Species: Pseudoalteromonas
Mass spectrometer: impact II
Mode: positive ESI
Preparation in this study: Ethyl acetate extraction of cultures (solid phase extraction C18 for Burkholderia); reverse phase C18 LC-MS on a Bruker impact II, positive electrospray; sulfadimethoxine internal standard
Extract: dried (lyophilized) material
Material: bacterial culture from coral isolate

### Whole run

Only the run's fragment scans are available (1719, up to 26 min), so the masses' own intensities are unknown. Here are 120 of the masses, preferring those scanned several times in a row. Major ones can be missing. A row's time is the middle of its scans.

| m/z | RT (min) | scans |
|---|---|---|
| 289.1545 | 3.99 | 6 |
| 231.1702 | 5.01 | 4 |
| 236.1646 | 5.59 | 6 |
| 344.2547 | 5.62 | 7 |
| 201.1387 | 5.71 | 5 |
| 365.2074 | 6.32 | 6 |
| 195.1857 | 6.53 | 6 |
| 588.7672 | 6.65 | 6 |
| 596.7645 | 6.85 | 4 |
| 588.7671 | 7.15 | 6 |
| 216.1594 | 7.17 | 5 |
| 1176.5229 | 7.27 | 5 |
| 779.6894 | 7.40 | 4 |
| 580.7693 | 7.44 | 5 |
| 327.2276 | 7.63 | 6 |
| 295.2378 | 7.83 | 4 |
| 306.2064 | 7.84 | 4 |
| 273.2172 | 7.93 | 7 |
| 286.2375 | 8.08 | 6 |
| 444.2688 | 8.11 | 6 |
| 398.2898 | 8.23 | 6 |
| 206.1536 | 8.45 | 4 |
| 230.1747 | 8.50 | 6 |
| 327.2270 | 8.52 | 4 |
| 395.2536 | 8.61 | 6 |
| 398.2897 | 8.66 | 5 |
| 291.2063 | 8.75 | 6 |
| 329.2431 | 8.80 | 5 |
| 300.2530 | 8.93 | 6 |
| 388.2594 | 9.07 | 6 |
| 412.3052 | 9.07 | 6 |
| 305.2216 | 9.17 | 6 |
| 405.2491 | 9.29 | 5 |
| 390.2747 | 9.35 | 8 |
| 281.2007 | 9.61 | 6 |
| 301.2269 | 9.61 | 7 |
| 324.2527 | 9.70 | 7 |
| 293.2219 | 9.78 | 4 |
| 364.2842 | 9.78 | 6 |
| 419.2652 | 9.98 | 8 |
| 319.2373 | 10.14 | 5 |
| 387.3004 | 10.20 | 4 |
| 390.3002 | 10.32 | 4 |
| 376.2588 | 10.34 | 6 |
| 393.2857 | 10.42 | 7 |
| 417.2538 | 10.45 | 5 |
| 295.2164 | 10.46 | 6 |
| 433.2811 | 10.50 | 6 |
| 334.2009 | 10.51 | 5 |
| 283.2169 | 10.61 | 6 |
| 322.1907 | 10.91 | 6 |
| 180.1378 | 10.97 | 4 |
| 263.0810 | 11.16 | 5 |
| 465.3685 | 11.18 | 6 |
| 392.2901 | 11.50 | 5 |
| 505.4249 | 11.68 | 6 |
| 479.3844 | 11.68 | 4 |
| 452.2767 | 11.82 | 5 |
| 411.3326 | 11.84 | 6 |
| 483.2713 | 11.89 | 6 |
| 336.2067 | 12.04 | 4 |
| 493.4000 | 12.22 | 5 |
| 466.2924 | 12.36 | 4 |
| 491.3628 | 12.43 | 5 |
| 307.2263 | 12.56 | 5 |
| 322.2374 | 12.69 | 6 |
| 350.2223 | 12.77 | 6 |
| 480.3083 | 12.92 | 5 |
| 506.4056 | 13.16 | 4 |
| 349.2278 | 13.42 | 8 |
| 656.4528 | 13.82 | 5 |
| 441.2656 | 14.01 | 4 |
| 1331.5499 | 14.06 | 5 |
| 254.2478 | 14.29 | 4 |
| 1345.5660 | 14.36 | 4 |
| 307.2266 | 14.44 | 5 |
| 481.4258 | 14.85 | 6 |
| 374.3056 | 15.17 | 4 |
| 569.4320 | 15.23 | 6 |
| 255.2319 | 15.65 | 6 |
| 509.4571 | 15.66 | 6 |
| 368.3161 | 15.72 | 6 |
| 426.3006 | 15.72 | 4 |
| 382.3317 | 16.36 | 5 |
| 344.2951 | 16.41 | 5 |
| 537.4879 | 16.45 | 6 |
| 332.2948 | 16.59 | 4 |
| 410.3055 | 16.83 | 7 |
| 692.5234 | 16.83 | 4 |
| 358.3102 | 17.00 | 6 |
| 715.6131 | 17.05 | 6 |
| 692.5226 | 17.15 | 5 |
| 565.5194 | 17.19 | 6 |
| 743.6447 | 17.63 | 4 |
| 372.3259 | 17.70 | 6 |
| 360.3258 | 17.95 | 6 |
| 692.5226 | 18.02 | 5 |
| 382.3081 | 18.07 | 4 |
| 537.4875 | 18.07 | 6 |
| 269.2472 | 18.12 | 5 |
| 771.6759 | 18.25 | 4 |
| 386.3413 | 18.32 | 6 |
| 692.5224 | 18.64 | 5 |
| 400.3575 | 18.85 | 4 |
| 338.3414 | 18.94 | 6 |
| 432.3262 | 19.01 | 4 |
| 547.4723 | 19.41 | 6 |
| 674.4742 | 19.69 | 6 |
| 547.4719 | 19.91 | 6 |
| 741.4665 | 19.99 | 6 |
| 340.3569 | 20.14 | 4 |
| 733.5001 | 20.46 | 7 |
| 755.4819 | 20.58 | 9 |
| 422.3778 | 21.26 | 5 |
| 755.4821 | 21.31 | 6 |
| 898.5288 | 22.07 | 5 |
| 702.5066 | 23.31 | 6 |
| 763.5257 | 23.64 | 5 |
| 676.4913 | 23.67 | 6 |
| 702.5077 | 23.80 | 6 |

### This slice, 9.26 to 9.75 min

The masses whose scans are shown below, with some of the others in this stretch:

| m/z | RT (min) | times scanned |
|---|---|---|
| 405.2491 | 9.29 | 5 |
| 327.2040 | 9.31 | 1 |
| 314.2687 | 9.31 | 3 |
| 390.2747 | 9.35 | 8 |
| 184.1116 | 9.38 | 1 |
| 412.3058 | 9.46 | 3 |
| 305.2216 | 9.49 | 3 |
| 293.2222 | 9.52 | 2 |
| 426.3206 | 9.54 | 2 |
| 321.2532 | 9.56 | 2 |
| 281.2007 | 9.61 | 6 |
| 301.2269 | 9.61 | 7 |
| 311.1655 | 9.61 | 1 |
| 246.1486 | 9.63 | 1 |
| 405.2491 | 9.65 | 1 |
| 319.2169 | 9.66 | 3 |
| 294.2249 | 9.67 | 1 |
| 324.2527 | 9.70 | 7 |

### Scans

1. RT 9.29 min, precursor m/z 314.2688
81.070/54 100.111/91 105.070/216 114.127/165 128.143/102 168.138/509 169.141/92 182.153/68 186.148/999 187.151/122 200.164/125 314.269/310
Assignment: C18H36NO3+; most likely C18H35NO3 as [M+H]+. No structure assigned. Estimated probability 0.72.
Assigned peaks:
314.269 = C18H36NO3+ precursor
200.164 = C11H22NO2+
186.148 = C10H20NO2+
182.153 = C11H20NO+
168.138 = C10H18NO+
128.143 = C8H18N+
114.127 = C7H16N+
105.070 = C8H9+
100.111 = C6H14N+
81.070 = C6H9+

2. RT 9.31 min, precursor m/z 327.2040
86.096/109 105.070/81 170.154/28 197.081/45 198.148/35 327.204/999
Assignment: C18H28N2NaO2+; most likely C18H28N2O2 as [M+Na]+. No structure assigned. Estimated probability 0.93. Likely class: Carboxylic acids and derivatives. Another ion of the same compound would help confirm this.
Assigned peaks:
327.204 = C18H28N2NaO2+ precursor
198.148 = C11H20NO2+
197.081 = C11H12NNaO+•
170.154 = C10H20NO+
105.070 = C8H9+
86.096 = C5H12N+

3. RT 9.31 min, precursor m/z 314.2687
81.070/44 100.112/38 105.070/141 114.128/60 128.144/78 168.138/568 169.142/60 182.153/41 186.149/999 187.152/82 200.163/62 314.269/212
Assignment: C18H36NO3+; most likely C18H35NO3 as [M+H]+. No structure assigned. Estimated probability 0.74.
Assigned peaks:
314.269 = C18H36NO3+ precursor
186.149 = C10H20NO2+
182.153 = C11H20NO+
168.138 = C10H18NO+
128.144 = C8H18N+
114.128 = C7H16N+
105.070 = C8H9+
81.070 = C6H9+

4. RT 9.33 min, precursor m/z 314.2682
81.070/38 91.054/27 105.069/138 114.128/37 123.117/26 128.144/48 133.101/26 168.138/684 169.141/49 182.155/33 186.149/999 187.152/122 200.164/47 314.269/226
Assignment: C18H36NO3+; most likely C18H35NO3 as [M+H]+. No structure assigned. Estimated probability 0.74.
Assigned peaks:
314.269 = C18H36NO3+ precursor
200.164 = C11H22NO2+
186.149 = C10H20NO2+
168.138 = C10H18NO+
128.144 = C8H18N+
105.069 = C8H9+

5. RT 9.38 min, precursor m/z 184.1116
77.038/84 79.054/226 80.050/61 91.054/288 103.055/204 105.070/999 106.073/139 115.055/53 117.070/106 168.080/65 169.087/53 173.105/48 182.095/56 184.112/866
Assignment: Composition C13H14N+; not identified further. Estimated probability 0.99.
Assigned peaks:
184.112 = C13H14N+ precursor
168.080 = C12H10N+ (loss of CH4)
117.070 = C9H9+ (loss of C4H5N)
115.055 = C9H7+ (loss of C4H7N)
105.070 = C8H9+ (loss of C5H5N)
103.055 = C8H7+ (loss of C5H7N)
91.054 = C7H7+ (loss of C6H7N)
80.050 = C5H6N+
79.054 = C6H7+
77.038 = C6H5+

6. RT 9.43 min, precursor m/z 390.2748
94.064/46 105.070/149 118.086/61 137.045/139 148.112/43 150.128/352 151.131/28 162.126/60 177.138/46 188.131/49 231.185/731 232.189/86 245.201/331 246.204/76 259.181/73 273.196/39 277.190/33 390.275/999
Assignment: Ion formula probably C22H36N3O3+. Estimated probability 0.61.
Assigned peaks:
390.275 = C22H36N3O3+ precursor
277.190 = C16H25N2O2+
273.196 = C17H25N2O+
259.181 = C16H23N2O+
245.201 = C16H25N2+
231.185 = C15H23N2+
177.138 = C11H17N2+
150.128 = C10H16N+
148.112 = C10H14N+
118.086 = C5H12NO2+
105.070 = C8H9+

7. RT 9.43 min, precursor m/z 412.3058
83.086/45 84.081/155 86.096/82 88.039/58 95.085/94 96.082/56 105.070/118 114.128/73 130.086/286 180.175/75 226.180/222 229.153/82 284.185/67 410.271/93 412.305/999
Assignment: Ion formula probably C23H42NO5+. Estimated probability 0.51.
Assigned peaks:
412.305 = C23H42NO5+ precursor
284.185 = C15H26NO4+
226.180 = C13H24NO2+
180.175 = C12H22N+
130.086 = C6H12NO2+
114.128 = C7H16N+
105.070 = C8H9+
96.082 = C6H10N+
95.085 = C7H11+
88.039 = C3H6NO2+
86.096 = C5H12N+
84.081 = C5H10N+
83.086 = C6H11+
Candidates for C23H41NO5 [M+H]+, with the chance of each:
CCCCCCCCCC(CC(=O)OC(C)(C)C)C(=O)N1C(=O)OCC1C(C)C: 0.17
something else: 0.83

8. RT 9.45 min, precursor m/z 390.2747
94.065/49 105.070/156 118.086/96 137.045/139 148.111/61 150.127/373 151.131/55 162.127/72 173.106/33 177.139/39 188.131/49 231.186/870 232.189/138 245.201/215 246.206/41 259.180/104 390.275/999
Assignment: Ion formula probably C22H36N3O3+. Estimated probability 0.61.
Assigned peaks:
390.275 = C22H36N3O3+ precursor
259.180 = C16H23N2O+
245.201 = C16H25N2+
231.186 = C15H23N2+
177.139 = C11H17N2+
162.127 = C11H16N+
150.127 = C10H16N+
148.111 = C10H14N+
118.086 = C5H12NO2+
105.070 = C8H9+
94.065 = C6H8N+

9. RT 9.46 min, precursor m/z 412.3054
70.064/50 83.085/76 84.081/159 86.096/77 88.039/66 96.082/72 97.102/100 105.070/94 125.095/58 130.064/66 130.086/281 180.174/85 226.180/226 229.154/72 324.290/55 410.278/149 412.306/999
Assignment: Ion formula probably C23H42NO5+. Estimated probability 0.51.
Assigned peaks:
412.306 = C23H42NO5+ precursor
324.290 = C20H38NO2+ (loss of C3H4O3)
226.180 = C13H24NO2+
180.174 = C12H22N+
130.086 = C6H12NO2+
130.064 = C9H8N+
125.095 = C8H13O+
105.070 = C8H9+
97.102 = C7H13+
96.082 = C6H10N+
88.039 = C3H6NO2+
86.096 = C5H12N+
84.081 = C5H10N+
83.085 = C6H11+
70.064 = C4H8N+
Candidates for C23H41NO5 [M+H]+, with the chance of each:
CCCCCCCCCC(CC(=O)OC(C)(C)C)C(=O)N1C(=O)OCC1C(C)C: 0.17
something else: 0.83

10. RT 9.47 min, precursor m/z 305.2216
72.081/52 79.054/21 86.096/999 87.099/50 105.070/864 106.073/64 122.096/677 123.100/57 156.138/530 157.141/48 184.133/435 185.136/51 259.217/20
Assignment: C18H29N2O2+; most likely C18H28N2O2 as [M+H]+. No structure assigned. Estimated probability 0.99. Likely class: Carboxylic acids and derivatives.
Assigned peaks:
184.133 = C10H18NO2+
156.138 = C9H18NO+
122.096 = C8H12N+
105.070 = C8H9+
86.096 = C5H12N+
72.081 = C4H10N+
Candidates for C18H28N2O2 [M+H]+, with the chance of each:
2-(butanoylamino)-4-methyl-N-(2-phenylethyl)pentanamide, CCCC(=O)NC(CC(C)C)C(=O)NCCc1ccccc1: 0.13
CCCC(=O)NC(C(=O)NCCc1ccccc1)C(C)CC (in silico): 0.04
something else: 0.83

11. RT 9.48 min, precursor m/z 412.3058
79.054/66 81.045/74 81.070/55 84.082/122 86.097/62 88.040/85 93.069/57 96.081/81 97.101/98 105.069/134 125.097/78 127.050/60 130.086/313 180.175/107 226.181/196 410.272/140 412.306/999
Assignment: Composition C23H42NO5+; not identified further. Estimated probability 0.92.
Assigned peaks:
412.306 = C23H42NO5+ precursor
226.181 = C13H24NO2+
180.175 = C12H22N+
130.086 = C6H12NO2+
125.097 = C8H13O+
105.069 = C8H9+
97.101 = C7H13+
96.081 = C6H10N+
93.069 = C7H9+
88.040 = C3H6NO2+
86.097 = C5H12N+
84.082 = C5H10N+
81.070 = C6H9+
79.054 = C6H7+

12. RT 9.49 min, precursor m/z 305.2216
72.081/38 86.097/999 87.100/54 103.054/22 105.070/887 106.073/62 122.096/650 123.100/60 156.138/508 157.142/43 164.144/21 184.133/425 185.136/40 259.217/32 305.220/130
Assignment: C18H29N2O2+; most likely C18H28N2O2 as [M+H]+. No structure assigned. Estimated probability 0.99. Likely class: Carboxylic acids and derivatives.
Assigned peaks:
305.220 = C18H29N2O2+ precursor
184.133 = C10H18NO2+
156.138 = C9H18NO+
122.096 = C8H12N+
105.070 = C8H9+
86.097 = C5H12N+
Candidates for C18H28N2O2 [M+H]+, with the chance of each:
2-(butanoylamino)-4-methyl-N-(2-phenylethyl)pentanamide, CCCC(=O)NC(CC(C)C)C(=O)NCCc1ccccc1: 0.13
CCCC(=O)NC(C(=O)NCCc1ccccc1)C(C)CC (in silico): 0.04
something else: 0.83

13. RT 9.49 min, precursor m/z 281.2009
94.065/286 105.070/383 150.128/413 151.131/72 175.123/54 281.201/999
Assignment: C19H25N2+; most likely C19H24N2 as [M+H]+. No structure assigned. Estimated probability 0.92.
Assigned peaks:
281.201 = C19H25N2+ precursor
175.123 = C11H15N2+
150.128 = C10H16N+
105.070 = C8H9+
94.065 = C6H8N+

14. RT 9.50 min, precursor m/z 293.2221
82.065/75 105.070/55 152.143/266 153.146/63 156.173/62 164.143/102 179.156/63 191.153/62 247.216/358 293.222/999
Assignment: Composition C17H29N2O2+; not identified further. Estimated probability 0.98.
Assigned peaks:
293.222 = C17H29N2O2+ precursor
247.216 = C16H27N2+ (loss of CH2O2)
191.153 = C12H19N2+
164.143 = C11H18N+
152.143 = C10H18N+
105.070 = C8H9+
82.065 = C5H8N+

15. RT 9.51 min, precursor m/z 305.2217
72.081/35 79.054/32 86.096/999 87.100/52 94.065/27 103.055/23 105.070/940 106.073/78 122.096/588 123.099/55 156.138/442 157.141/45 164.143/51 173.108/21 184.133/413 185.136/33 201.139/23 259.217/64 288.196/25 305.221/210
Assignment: C18H29N2O2+; most likely C18H28N2O2 as [M+H]+. No structure assigned. Estimated probability 0.99. Likely class: Carboxylic acids and derivatives.
Assigned peaks:
305.221 = C18H29N2O2+ precursor
259.217 = C17H27N2+ (loss of CH2O2)
184.133 = C10H18NO2+
164.143 = C11H18N+
156.138 = C9H18NO+
122.096 = C8H12N+
105.070 = C8H9+
86.096 = C5H12N+
Candidates for C18H28N2O2 [M+H]+, with the chance of each:
2-(butanoylamino)-4-methyl-N-(2-phenylethyl)pentanamide, CCCC(=O)NC(CC(C)C)C(=O)NCCc1ccccc1: 0.13
CCCC(=O)NC(C(=O)NCCc1ccccc1)C(C)CC (in silico): 0.04
something else: 0.83

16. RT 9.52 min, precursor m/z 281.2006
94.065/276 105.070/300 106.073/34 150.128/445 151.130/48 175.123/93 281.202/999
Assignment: C19H25N2+; most likely C19H24N2 as [M+H]+. No structure assigned. Estimated probability 0.92.
Assigned peaks:
281.202 = C19H25N2+ precursor
175.123 = C11H15N2+
150.128 = C10H16N+
105.070 = C8H9+
94.065 = C6H8N+

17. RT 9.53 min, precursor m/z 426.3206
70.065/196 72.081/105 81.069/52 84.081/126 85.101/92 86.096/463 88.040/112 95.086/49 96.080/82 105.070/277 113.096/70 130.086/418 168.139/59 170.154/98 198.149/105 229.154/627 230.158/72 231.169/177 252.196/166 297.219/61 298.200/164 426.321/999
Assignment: Ion formula probably C24H44NO5+. This spectrum alone may not be enough to confirm it. Estimated probability 0.78.
Assigned peaks:
426.321 = C24H44NO5+ precursor
298.200 = C16H28NO4+
252.196 = C15H26NO2+
198.149 = C11H20NO2+
170.154 = C10H20NO+
168.139 = C10H18NO+
113.096 = C7H13O+
105.070 = C8H9+
95.086 = C7H11+
85.101 = C6H13+
81.069 = C6H9+

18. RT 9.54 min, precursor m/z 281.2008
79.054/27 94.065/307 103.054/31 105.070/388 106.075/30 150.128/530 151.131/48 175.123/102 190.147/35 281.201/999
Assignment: C19H25N2+; most likely C19H24N2 as [M+H]+. No structure assigned. Estimated probability 0.92.
Assigned peaks:
281.201 = C19H25N2+ precursor
175.123 = C11H15N2+
150.128 = C10H16N+
105.070 = C8H9+
103.054 = C8H7+
94.065 = C6H8N+
79.054 = C6H7+

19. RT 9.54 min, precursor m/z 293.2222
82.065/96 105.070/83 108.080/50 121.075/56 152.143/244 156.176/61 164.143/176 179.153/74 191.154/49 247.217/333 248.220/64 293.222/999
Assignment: Composition C17H29N2O2+; not identified further. Estimated probability 0.98.
Assigned peaks:
293.222 = C17H29N2O2+ precursor
247.217 = C16H27N2+ (loss of CH2O2)
191.154 = C12H19N2+
179.153 = C11H19N2+
164.143 = C11H18N+
156.176 = C10H22N+
152.143 = C10H18N+
121.075 = C7H9N2+
108.080 = C7H10N+
105.070 = C8H9+
82.065 = C5H8N+

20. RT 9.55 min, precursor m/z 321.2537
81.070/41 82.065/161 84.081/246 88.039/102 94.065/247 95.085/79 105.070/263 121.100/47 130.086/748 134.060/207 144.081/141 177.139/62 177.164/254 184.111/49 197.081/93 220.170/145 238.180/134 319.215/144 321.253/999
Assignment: Ion formula probably C19H33N2O2+. Estimated probability 0.56.
Assigned peaks:
321.253 = C19H33N2O2+ precursor
238.180 = C14H24NO2+ (loss of C5H9N)
220.170 = C14H22NO+
177.164 = C13H21+
177.139 = C11H17N2+
144.081 = C10H10N+
134.060 = C8H8NO+
130.086 = C6H12NO2+
105.070 = C8H9+
95.085 = C7H11+
94.065 = C6H8N+
88.039 = C3H6NO2+
84.081 = C5H10N+
82.065 = C5H8N+
81.070 = C6H9+

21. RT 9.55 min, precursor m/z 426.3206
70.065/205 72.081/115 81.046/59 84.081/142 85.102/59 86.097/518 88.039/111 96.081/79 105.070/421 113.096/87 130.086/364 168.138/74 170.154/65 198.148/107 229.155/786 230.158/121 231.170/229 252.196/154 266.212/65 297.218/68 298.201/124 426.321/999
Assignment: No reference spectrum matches. No confident formula. Low-mass fragments fit 113.096 C7H13O+, 105.070 C8H9+, 96.081 C6H10N+, 88.039 C3H6NO2+, 86.097 C5H12N+, 85.102 C6H13+, 84.081 C5H10N+, 72.081 C4H10N+, 70.065 C4H8N+. Often a marker: 86.097 (leucine or isoleucine immonium), 84.081 (lysine or pipecolate immonium), 70.065 (proline immonium); isomers are possible.

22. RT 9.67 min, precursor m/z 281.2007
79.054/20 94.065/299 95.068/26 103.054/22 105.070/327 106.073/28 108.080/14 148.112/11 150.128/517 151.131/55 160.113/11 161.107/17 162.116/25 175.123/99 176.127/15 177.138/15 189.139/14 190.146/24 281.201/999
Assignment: C19H25N2+; most likely C19H24N2 as [M+H]+. No structure assigned. Estimated probability 0.91.
Assigned peaks:
281.201 = C19H25N2+ precursor
175.123 = C11H15N2+
150.128 = C10H16N+
105.070 = C8H9+
103.054 = C8H7+
94.065 = C6H8N+

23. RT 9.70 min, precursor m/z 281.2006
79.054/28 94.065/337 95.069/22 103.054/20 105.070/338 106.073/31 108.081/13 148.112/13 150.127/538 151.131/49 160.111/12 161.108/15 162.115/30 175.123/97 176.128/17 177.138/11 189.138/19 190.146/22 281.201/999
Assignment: C19H25N2+; most likely C19H24N2 as [M+H]+. No structure assigned. Estimated probability 0.91.
Assigned peaks:
281.201 = C19H25N2+ precursor
175.123 = C11H15N2+
150.127 = C10H16N+
105.070 = C8H9+
94.065 = C6H8N+
79.054 = C6H7+

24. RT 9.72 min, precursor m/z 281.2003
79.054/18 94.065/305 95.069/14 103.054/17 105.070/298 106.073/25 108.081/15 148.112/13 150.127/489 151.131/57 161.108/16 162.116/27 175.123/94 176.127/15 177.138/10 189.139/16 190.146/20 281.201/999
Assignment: C19H25N2+; most likely C19H24N2 as [M+H]+. No structure assigned. Estimated probability 0.91.
Assigned peaks:
281.201 = C19H25N2+ precursor
175.123 = C11H15N2+
150.127 = C10H16N+
105.070 = C8H9+
94.065 = C6H8N+

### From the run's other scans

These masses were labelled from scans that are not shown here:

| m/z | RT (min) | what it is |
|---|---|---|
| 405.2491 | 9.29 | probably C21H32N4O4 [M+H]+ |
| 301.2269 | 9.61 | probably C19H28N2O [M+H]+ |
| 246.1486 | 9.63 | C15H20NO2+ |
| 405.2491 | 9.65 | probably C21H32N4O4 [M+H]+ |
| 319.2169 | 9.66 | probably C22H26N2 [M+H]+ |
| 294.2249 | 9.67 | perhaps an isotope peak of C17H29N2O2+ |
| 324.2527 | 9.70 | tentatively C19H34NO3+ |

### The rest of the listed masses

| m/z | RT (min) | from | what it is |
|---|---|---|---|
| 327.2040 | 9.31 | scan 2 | probably C18H28N2O2 [M+Na]+ |
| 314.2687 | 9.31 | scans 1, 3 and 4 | probably C18H35NO3 [M+H]+ |
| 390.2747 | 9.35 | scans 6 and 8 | tentatively C22H36N3O3+ |
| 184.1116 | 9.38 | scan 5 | C13H14N+ |
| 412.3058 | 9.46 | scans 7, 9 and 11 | tentatively C23H42NO5+ |
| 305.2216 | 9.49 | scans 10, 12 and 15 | probably C18H28N2O2 [M+H]+ |
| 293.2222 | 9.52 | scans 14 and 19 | C17H29N2O2+ |
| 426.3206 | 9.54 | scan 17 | tentatively C24H44NO5+ |
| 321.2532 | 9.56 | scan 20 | tentatively C19H33N2O2+ |
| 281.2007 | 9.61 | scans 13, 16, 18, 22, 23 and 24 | probably C19H24N2 [M+H]+ |
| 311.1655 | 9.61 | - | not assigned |